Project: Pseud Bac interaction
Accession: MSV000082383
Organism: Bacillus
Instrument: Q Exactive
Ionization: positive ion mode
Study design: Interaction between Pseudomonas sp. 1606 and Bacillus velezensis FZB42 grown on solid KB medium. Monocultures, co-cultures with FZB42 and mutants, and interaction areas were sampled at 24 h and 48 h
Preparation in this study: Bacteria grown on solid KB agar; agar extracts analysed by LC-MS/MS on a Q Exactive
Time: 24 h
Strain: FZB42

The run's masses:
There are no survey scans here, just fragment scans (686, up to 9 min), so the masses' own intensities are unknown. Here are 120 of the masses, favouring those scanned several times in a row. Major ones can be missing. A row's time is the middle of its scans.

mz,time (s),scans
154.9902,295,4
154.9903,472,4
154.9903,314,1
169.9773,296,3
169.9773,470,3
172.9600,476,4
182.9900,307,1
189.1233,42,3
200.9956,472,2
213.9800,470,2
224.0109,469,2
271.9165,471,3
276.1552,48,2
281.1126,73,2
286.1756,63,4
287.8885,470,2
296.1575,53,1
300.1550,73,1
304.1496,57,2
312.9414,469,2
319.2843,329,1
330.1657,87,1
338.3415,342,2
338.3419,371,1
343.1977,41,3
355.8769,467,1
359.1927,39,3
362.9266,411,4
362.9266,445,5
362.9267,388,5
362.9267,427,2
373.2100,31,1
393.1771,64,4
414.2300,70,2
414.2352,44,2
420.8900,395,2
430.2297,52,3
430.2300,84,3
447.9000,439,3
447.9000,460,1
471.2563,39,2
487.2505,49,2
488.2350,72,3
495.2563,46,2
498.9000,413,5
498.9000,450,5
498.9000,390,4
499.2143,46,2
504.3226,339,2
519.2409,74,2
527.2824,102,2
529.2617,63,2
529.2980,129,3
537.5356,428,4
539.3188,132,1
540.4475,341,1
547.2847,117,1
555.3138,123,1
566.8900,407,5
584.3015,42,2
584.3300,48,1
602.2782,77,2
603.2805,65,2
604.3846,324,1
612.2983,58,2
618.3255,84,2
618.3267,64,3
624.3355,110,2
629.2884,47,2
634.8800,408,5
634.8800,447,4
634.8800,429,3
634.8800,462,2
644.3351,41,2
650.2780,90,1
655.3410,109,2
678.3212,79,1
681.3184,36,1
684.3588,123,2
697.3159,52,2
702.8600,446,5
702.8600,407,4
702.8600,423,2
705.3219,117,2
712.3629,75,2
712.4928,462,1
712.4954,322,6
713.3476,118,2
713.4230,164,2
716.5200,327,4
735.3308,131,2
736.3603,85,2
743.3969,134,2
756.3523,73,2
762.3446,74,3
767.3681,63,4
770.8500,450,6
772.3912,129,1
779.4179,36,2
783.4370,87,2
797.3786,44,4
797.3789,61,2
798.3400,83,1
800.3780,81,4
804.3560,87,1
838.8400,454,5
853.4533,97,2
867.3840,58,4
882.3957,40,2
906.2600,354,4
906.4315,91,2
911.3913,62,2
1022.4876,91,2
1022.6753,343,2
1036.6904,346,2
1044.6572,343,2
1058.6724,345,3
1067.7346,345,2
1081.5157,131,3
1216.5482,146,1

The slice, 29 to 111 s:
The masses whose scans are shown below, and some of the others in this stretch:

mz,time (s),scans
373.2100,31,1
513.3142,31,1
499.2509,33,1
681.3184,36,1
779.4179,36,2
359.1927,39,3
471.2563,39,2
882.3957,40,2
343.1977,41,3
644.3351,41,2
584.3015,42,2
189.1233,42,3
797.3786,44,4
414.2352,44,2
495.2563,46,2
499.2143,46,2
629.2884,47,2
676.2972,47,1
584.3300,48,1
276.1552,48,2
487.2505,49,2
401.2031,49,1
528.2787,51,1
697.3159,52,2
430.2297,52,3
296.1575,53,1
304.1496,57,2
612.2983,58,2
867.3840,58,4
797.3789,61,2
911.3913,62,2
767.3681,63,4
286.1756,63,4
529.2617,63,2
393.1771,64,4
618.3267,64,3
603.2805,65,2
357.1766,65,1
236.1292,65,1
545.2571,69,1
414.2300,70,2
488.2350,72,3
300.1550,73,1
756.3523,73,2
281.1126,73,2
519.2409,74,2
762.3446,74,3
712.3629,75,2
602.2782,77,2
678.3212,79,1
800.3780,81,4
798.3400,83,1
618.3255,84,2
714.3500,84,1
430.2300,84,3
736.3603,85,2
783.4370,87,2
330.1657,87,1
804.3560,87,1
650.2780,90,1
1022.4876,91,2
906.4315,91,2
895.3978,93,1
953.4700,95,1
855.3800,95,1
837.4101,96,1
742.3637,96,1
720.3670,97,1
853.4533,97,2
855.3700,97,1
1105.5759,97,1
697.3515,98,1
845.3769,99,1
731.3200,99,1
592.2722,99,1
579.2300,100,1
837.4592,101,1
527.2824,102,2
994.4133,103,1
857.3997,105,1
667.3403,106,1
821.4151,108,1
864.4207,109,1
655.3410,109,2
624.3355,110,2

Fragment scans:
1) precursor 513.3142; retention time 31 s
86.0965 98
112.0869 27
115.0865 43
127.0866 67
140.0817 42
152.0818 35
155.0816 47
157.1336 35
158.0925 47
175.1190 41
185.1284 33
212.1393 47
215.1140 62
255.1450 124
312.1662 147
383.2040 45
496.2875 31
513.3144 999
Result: Fragment formulas: 312.1662 C13H22N5O4+, 255.1450 C11H19N4O3+. Ion C22H41N8O6+, likely [M+H]+ of C22H40N8O6; structure open.

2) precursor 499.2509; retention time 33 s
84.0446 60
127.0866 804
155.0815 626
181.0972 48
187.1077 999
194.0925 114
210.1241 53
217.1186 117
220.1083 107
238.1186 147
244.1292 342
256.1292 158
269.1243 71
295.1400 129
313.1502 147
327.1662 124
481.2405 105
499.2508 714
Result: Assigned ions: 327.1662 C14H23N4O5+, 313.1502 C13H21N4O5+, 256.1292 C11H18N3O4+, 244.1292 C10H18N3O4+, 238.1186 C11H16N3O3+, 187.1077 C8H15N2O3+. Ion C21H35N6O8+, likely [M+H]+ of C21H34N6O8; structure open. Class: Polypeptides.
Possible structures for C21H34N6O8 [M+H]+ (probability): CC(NC(=O)C1CCCN1C(=O)CNC(=O)C(NC(=O)C1CCCN1C(=O)CN)C(C)O)C(=O)O (in silico), p=18%; something else, p=82%

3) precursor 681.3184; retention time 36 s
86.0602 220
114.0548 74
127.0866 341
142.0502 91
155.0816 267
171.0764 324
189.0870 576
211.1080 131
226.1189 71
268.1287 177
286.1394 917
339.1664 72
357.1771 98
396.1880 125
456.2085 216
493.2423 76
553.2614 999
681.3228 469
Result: Fragment formulas: 553.2614 C24H37N6O9+, 286.1394 C12H20N3O5+, 189.0870 C7H13N2O4+, 171.0764 C7H11N2O3+. Ion C29H45N8O11+, likely [M+H]+ of C29H44N8O11; structure open.

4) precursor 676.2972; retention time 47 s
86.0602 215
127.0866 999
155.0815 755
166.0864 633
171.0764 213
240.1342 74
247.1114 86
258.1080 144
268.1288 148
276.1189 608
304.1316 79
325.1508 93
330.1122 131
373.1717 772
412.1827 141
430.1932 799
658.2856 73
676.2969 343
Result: Assigned product ions: 430.1932 C17H28N5O8+, 276.1189 C10H18N3O6+, 268.1288 C12H18N3O4+, 258.1080 C10H16N3O5+, 171.0764 C7H11N2O3+, 86.0602 C4H8NO+. Ion C27H46N7O11S+, likely [M+H]+ of C27H45N7O11S; structure open. Class: Polypeptides.

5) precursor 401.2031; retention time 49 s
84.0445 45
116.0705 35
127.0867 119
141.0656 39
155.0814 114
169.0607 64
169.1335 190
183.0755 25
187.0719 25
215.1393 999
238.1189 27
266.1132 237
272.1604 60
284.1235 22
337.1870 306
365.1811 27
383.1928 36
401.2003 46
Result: Assigned ions: 337.1870 C16H25N4O4+, 266.1132 C12H16N3O4+, 215.1393 C10H19N2O3+, 169.1335 C9H17N2O+. Ion C17H29N4O7+, likely [M+H]+ of C17H28N4O7; structure open. Class: Polypeptides.
Possible structures for C17H28N4O7 [M+H]+ (probability): CC(C)C(NC(=O)C1CCCN1C(=O)CNC(=O)C(N)CCC(=O)O)C(=O)O (in silico), p=22%; something else, p=78%

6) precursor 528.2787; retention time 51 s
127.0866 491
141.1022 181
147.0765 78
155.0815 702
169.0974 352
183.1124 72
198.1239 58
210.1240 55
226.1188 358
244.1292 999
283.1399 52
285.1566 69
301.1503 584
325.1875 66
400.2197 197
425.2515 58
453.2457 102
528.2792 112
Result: Assigned ions: 400.2197 C17H30N5O6+, 301.1503 C12H21N4O5+, 244.1292 C10H18N3O4+, 226.1188 C10H16N3O3+, 169.0974 C8H13N2O2+, 141.1022 C7H13N2O+. Ion C22H38N7O8+, likely [M+H]+ of C22H37N7O8; structure open.

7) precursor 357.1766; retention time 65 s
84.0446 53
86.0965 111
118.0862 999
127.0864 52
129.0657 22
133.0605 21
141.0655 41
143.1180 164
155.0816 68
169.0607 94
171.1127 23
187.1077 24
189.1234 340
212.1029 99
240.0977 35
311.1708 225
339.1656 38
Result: Assigned ions: 189.1234 C8H17N2O3+, 118.0862 C5H12NO2+. Ion C15H25N4O6+, likely [M+H]+ of C15H24N4O6; structure open.
Possible structures (probability): CC(NC(=O)CNC(=O)C1CCC(=O)N1)C(=O)NC(C(=O)O)C(C)C as [M+H]+ (in silico), p=15%; CC(NC(=O)CNC(=O)C(N)CCC(=O)O)C(=O)NC(C(=O)O)C(C)C as [M+H-H2O]+ (in silico), p=3%; something else, p=82%

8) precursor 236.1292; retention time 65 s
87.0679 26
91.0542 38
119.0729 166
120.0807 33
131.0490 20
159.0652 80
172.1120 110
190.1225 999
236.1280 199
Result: Fragment formulas: 190.1225 C12H16NO+, 172.1120 C12H14N+. Ion C13H18NO3+, likely [M+H]+ of C13H17NO3; structure open. Class: Carboxylic acids and derivatives.
Possible structures for C13H17NO3 [M+H]+ (probability): CC(=O)C(C)NC(Cc1ccccc1)C(=O)O (in silico), p=19%; something else, p=81%

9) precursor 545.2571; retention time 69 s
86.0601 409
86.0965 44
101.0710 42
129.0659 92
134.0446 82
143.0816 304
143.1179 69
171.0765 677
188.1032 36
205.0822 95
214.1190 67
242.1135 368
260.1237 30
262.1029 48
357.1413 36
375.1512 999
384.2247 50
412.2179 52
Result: Assigned ions: 375.1512 C14H23N4O8+, 242.1135 C10H16N3O4+, 171.0765 C7H11N2O3+, 86.0601 C4H8NO+. Ion C22H37N6O10+, likely [M+H]+ of C22H36N6O10; structure open.

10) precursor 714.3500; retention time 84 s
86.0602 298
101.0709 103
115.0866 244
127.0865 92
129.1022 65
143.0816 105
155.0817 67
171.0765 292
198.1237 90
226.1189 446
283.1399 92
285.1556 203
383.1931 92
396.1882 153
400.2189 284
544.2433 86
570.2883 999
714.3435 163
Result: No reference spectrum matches. No formula scored well. Fragments with one fitting formula: 171.0765 C7H11N2O3+, 143.0816 C6H11N2O2+, 115.0866 C5H11N2O+, 101.0709 C4H9N2O+, 86.0602 C4H8NO+.

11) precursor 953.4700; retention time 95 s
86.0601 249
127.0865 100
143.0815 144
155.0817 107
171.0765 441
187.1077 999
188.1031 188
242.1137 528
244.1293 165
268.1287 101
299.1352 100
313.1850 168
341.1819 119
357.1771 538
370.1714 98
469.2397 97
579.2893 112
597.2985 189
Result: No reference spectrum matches. No formula scored well. Fragments with one fitting formula: 171.0765 C7H11N2O3+, 143.0815 C6H11N2O2+, 86.0601 C4H8NO+.

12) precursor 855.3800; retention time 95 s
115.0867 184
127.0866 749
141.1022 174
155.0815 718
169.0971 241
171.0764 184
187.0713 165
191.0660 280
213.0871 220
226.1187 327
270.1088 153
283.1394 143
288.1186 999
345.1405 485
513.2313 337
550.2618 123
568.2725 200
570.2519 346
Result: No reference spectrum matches. No formula scored well. Fragments with one fitting formula: 171.0764 C7H11N2O3+, 169.0971 C8H13N2O2+, 141.1022 C7H13N2O+, 115.0867 C5H11N2O+.

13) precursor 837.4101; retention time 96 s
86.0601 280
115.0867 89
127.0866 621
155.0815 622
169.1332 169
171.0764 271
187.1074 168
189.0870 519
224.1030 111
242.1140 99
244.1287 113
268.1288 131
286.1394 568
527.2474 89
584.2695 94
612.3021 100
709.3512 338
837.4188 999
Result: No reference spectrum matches. No formula scored well. Fragments with one fitting formula: 171.0764 C7H11N2O3+, 115.0867 C5H11N2O+, 86.0601 C4H8NO+.

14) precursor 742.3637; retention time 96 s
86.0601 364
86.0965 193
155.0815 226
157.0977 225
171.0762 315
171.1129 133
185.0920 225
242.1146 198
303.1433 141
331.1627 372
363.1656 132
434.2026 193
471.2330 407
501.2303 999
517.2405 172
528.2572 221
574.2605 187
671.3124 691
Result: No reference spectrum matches. No formula scored well. Fragments with one fitting formula: 171.1129 C8H15N2O2+, 171.0762 C7H11N2O3+, 157.0977 C7H13N2O2+, 86.0965 C5H12N+, 86.0601 C4H8NO+. Often a marker: 86.0965 (leucine or isoleucine immonium); isomers are possible.

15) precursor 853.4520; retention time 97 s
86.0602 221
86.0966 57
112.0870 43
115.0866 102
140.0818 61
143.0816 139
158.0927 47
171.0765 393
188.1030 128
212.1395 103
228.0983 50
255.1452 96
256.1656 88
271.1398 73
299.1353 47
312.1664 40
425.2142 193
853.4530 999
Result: Assigned ions: 212.1395 C10H18N3O2+, 188.1030 C7H14N3O3+, 171.0765 C7H11N2O3+, 143.0816 C6H11N2O2+, 115.0866 C5H11N2O+, 86.0602 C4H8NO+. Tentative composition C36H61N12O12+.

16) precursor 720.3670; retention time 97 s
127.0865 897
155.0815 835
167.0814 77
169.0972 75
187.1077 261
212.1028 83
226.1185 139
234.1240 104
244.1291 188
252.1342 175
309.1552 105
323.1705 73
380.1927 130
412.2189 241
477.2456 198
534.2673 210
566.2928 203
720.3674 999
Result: Assigned product ions: 534.2673 C24H36N7O7+, 187.1077 C8H15N2O3+. Ion C32H50N9O10+, likely [M+H]+ of C32H49N9O10; structure open.
Possible structures for C32H49N9O10 [M+H]+ (probability): CC(NC(=O)C1CCCN1C(=O)CNC(=O)C(C)NC(=O)C1CCCN1C(=O)CNC(=O)C1CCCN1C(=O)C1CCCN1C(=O)CN)C(=O)O (in silico), p=17%; something else, p=83%

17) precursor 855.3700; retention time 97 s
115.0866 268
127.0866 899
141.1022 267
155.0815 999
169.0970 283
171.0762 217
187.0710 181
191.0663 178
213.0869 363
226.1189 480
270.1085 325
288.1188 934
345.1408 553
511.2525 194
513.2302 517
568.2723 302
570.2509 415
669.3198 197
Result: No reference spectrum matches. No formula scored well. Fragments with one fitting formula: 171.0762 C7H11N2O3+, 169.0970 C8H13N2O2+, 141.1022 C7H13N2O+, 115.0866 C5H11N2O+.

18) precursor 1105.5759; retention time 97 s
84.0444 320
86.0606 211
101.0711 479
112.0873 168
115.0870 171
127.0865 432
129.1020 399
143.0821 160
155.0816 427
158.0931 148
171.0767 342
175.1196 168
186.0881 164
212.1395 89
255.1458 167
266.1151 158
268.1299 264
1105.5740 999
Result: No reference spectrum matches. No formula scored well. Fragments with one fitting formula: 171.0767 C7H11N2O3+, 129.1020 C6H13N2O+, 101.0711 C4H9N2O+, 86.0606 C4H8NO+, 84.0444 C4H6NO+. Often a marker: 84.0444 (glutamate or glutamine fragment); isomers are possible.

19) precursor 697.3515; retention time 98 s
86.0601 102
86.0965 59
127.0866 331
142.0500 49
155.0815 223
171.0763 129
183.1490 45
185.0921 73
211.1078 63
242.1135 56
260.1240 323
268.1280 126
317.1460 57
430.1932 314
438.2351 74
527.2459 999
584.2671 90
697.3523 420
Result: Assigned product ions: 584.2671 C24H38N7O10+, 527.2459 C22H35N6O9+, 430.1932 C17H28N5O8+, 260.1240 C10H18N3O5+, 171.0763 C7H11N2O3+, 86.0601 C4H8NO+. Ion C30H49N8O11+, likely [M+H]+ of C30H48N8O11; structure open. Class: Polypeptides.

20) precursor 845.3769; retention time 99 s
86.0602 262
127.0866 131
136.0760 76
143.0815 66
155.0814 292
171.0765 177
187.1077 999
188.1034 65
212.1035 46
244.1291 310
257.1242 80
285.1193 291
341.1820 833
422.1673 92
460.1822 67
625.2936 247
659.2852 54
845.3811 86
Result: Assigned ions: 244.1291 C10H18N3O4+, 187.1077 C8H15N2O3+. Ion C37H53N10O13+, likely [M+H]+ of C37H52N10O13; structure open.
Possible structures for C37H52N10O13 [M+H]+ (probability): CC(NC(=O)C1CCCN1C(=O)CNC(=O)C1CCCN1C(=O)C(CC(N)=O)NC(=O)CNC(=O)C1CC(O)CN1C(=O)C(Cc1ccc(O)cc1)NC(=O)CN)C(=O)O (in silico), p=10%; something else, p=90%

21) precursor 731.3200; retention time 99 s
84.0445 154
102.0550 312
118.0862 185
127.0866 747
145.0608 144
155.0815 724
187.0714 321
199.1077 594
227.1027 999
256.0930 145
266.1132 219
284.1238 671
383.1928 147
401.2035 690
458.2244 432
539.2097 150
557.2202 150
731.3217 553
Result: Assigned product ions: 284.1238 C12H18N3O5+, 227.1027 C10H15N2O4+, 199.1077 C9H15N2O3+, 187.0714 C7H11N2O4+. Ion C29H47N8O14+, likely [M+H]+ of C29H46N8O14; structure open.
Possible structures for C29H46N8O14 [M+H]+ (probability): CC(C)C(NC(=O)CNC(=O)C(CCC(=O)O)NC(=O)C1CCCN1C(=O)CNC(=O)C(CCC(=O)O)NC(=O)C(CO)NC(=O)CN)C(=O)O (in silico), p=17%; something else, p=83%

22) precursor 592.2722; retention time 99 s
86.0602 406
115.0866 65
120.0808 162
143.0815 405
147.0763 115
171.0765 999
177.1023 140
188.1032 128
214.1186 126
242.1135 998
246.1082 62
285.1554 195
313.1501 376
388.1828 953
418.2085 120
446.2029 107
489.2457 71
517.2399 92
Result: Peaks explained: 388.1828 C15H26N5O7+, 242.1135 C10H16N3O4+, 171.0765 C7H11N2O3+. Ion C26H38N7O9+, likely [M+H]+ of C26H37N7O9; structure open.
Possible structures for C26H37N7O9 [M+H]+ (probability): CC(NC(=O)CNC(=O)C1CC(O)CN1C(=O)C(Cc1ccccc1)NC(=O)CN)C(=O)NC(C)C(=O)NCC(=O)O (in silico), p=15%; something else, p=85%

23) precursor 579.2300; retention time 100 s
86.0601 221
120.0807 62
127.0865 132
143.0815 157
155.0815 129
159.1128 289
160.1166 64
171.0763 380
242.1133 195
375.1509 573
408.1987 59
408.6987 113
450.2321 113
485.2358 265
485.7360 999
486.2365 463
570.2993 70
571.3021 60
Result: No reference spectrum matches. No formula scored well. Fragments with one fitting formula: 171.0763 C7H11N2O3+, 159.1128 C7H15N2O2+, 143.0815 C6H11N2O2+, 120.0807 C8H10N+, 86.0601 C4H8NO+.

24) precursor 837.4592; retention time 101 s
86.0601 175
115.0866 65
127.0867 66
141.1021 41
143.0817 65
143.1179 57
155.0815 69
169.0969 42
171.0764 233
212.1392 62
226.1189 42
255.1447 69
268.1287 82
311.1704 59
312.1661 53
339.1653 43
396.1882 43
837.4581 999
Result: Assigned product ions: 268.1287 C12H18N3O4+, 171.0764 C7H11N2O3+, 115.0866 C5H11N2O+, 86.0601 C4H8NO+. Ion C36H61N12O11+, likely [M+H]+ of C36H60N12O11; structure open.

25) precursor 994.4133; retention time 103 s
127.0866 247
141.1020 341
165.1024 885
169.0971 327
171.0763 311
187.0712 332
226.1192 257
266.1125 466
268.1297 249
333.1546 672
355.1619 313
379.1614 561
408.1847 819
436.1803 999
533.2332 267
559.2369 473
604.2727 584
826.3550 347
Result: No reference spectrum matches. No formula scored well. Fragments with one fitting formula: 171.0763 C7H11N2O3+, 169.0971 C8H13N2O2+, 165.1024 C9H13N2O+, 141.1020 C7H13N2O+.

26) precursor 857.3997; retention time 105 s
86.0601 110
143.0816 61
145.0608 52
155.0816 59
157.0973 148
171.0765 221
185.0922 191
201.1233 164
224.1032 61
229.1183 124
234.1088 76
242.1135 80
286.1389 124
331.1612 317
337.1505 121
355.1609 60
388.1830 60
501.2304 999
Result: Assigned product ions: 201.1233 C9H17N2O3+, 185.0922 C8H13N2O3+, 171.0765 C7H11N2O3+, 157.0973 C7H13N2O2+. Ion C35H57N10O15+, likely [M+H]+ of C35H56N10O15; structure open.

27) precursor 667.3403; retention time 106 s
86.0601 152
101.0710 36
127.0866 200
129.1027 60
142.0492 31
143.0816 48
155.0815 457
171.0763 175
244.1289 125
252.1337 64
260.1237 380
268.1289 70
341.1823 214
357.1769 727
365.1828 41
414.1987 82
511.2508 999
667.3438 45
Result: Fragments: 511.2508 C22H35N6O8+, 260.1237 C10H18N3O5+, 171.0763 C7H11N2O3+. Ion C29H47N8O10+, likely [M+H]+ of C29H46N8O10; structure open.
Possible structures for C29H46N8O10 [M+H]+ (probability): CC(NC(=O)CNC(=O)C1CC(O)CN1C(=O)C1CCCN1C(=O)CNC(=O)C1CCCN1C(=O)C(NC(=O)CN)C(C)C)C(=O)O (in silico), p=15%; something else, p=85%

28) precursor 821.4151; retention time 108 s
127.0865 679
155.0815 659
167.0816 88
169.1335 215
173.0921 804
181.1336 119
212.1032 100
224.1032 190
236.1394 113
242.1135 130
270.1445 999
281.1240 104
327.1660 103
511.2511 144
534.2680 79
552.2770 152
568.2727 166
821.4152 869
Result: Peaks explained: 270.1445 C12H20N3O4+, 173.0921 C7H13N2O3+. Tentative composition C36H57N10O12+.

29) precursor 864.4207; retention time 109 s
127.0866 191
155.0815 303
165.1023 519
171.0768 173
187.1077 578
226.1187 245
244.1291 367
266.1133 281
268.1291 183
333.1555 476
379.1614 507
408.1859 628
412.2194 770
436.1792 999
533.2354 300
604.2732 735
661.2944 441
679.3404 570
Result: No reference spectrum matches. No formula scored well. Fragments with one fitting formula: 171.0768 C7H11N2O3+, 165.1023 C9H13N2O+.

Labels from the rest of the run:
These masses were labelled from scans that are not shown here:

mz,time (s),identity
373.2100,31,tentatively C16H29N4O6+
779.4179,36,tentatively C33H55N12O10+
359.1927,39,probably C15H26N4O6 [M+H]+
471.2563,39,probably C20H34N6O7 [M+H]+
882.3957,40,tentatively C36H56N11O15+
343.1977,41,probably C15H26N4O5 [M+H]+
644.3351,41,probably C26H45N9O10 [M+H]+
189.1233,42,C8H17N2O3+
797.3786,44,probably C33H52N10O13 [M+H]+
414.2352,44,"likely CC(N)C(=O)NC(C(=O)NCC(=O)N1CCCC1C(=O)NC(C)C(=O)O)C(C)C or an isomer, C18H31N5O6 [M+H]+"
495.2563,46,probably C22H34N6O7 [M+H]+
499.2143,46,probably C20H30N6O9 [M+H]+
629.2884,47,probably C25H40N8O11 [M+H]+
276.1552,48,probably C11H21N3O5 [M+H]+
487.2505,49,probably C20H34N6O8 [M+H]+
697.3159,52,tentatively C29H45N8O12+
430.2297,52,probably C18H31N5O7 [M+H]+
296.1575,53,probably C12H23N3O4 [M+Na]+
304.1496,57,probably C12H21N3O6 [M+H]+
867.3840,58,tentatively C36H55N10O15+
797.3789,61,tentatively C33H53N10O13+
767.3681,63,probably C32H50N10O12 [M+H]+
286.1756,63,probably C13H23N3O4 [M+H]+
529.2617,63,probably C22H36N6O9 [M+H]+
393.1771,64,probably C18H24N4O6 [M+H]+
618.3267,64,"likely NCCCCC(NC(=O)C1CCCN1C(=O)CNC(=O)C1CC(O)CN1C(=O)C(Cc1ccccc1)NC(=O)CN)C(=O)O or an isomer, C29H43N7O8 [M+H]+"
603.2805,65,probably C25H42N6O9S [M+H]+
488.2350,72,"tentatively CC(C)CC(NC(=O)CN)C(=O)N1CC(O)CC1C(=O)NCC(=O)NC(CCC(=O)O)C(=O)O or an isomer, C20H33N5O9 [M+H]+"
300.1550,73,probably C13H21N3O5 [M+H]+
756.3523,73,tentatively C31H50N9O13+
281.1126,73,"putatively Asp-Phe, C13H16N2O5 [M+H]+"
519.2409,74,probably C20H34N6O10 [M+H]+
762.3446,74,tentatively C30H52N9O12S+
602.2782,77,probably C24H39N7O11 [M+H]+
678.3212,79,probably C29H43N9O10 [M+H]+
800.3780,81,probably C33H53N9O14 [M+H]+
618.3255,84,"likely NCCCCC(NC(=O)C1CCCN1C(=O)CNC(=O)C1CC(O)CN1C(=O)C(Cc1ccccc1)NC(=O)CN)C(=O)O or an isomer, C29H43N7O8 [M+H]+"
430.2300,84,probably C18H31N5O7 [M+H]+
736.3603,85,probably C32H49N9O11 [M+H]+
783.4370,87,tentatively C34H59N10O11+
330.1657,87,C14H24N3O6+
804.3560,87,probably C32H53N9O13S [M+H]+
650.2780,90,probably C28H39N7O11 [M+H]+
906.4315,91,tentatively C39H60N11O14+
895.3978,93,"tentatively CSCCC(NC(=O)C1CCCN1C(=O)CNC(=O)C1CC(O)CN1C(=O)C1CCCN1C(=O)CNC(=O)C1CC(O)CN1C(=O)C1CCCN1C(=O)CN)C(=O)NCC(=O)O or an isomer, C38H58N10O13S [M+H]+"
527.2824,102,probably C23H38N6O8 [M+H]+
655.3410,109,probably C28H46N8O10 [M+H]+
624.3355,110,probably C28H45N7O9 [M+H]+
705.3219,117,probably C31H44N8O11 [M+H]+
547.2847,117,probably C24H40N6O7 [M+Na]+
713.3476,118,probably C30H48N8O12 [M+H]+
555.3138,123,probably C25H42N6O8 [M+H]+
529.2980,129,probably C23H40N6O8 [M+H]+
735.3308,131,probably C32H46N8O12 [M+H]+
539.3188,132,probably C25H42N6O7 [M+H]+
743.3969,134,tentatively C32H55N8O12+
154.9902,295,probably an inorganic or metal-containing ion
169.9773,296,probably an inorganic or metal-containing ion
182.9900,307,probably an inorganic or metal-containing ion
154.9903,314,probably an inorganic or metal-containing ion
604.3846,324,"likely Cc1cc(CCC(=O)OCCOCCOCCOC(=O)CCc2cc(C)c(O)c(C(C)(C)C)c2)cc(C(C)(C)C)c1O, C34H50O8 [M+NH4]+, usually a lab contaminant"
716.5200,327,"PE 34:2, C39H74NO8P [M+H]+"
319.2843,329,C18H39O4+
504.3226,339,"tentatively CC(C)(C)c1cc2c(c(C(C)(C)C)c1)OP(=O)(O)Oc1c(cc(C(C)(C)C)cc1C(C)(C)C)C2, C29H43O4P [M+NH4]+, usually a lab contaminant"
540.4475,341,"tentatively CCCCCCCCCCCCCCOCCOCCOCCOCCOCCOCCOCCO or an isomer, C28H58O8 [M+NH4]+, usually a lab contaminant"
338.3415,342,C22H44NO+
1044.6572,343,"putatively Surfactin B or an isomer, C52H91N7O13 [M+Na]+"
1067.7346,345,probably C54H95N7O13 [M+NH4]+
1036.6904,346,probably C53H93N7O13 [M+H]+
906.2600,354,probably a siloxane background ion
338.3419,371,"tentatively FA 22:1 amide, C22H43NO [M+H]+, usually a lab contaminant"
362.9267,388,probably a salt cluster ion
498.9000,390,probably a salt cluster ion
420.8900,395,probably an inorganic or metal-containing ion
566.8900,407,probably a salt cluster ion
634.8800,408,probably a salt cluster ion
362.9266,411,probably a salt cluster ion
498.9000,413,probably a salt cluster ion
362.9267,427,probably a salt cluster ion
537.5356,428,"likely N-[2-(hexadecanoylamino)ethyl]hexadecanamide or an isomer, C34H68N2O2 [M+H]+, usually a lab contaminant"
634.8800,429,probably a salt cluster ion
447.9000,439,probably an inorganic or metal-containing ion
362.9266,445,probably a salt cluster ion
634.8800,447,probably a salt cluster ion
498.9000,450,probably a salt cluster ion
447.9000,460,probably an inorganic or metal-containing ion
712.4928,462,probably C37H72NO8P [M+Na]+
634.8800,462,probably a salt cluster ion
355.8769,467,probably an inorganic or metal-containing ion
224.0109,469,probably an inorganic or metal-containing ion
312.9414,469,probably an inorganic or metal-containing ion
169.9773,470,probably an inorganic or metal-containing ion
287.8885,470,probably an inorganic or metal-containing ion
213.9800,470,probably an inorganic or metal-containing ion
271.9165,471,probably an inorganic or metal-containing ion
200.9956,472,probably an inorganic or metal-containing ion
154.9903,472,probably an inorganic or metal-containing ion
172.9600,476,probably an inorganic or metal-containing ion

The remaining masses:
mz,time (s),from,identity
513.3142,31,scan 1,probably C22H40N8O6 [M+H]+
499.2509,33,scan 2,probably C21H34N6O8 [M+H]+
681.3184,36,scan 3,probably C29H44N8O11 [M+H]+
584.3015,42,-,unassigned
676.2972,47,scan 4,probably C27H45N7O11S [M+H]+
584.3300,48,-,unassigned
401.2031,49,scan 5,probably C17H28N4O7 [M+H]+
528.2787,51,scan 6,probably C22H37N7O8 [M+H]+
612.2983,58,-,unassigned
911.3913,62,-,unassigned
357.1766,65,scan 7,probably C15H24N4O6 [M+H]+
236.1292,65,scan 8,probably C13H17NO3 [M+H]+
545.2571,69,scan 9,probably C22H36N6O10 [M+H]+
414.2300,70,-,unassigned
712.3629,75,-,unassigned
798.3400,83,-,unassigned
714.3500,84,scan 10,unassigned
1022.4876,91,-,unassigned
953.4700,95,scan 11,unassigned
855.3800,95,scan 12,unassigned
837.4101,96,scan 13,unassigned
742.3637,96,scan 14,unassigned
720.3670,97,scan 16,probably C32H49N9O10 [M+H]+
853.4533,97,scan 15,tentatively C36H61N12O12+
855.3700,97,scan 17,unassigned
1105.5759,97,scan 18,unassigned
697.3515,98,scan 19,probably C30H48N8O11 [M+H]+
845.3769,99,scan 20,probably C37H52N10O13 [M+H]+
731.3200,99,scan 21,probably C29H46N8O14 [M+H]+
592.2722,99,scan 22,probably C26H37N7O9 [M+H]+
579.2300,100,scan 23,unassigned
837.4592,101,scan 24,probably C36H60N12O11 [M+H]+
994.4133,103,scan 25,unassigned
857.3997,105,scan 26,probably C35H56N10O15 [M+H]+
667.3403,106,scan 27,probably C29H46N8O10 [M+H]+
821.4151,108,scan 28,tentatively C36H57N10O12+
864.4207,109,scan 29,unassigned
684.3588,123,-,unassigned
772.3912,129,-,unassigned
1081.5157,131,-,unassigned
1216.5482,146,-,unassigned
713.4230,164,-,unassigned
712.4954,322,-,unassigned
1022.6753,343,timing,probably [M+H]+ of the molecule that gives 1044.6572 (putatively Surfactin B or an isomer)
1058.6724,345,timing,probably [M+Na]+ of the molecule that gives 1036.6904 (C53H93N7O13)
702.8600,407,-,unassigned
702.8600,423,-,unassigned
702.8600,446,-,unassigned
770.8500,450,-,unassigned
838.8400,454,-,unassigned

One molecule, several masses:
- At 343 s, 2 masses probably come from one molecule, putatively Surfactin B or an isomer (C52H91N7O13): 1044.6572 [M+Na]+ and 1022.6753 [M+H]+.
- At 346 s, 2 masses probably come from one molecule, C53H93N7O13: 1036.6904 [M+H]+ and 1058.6724 [M+Na]+.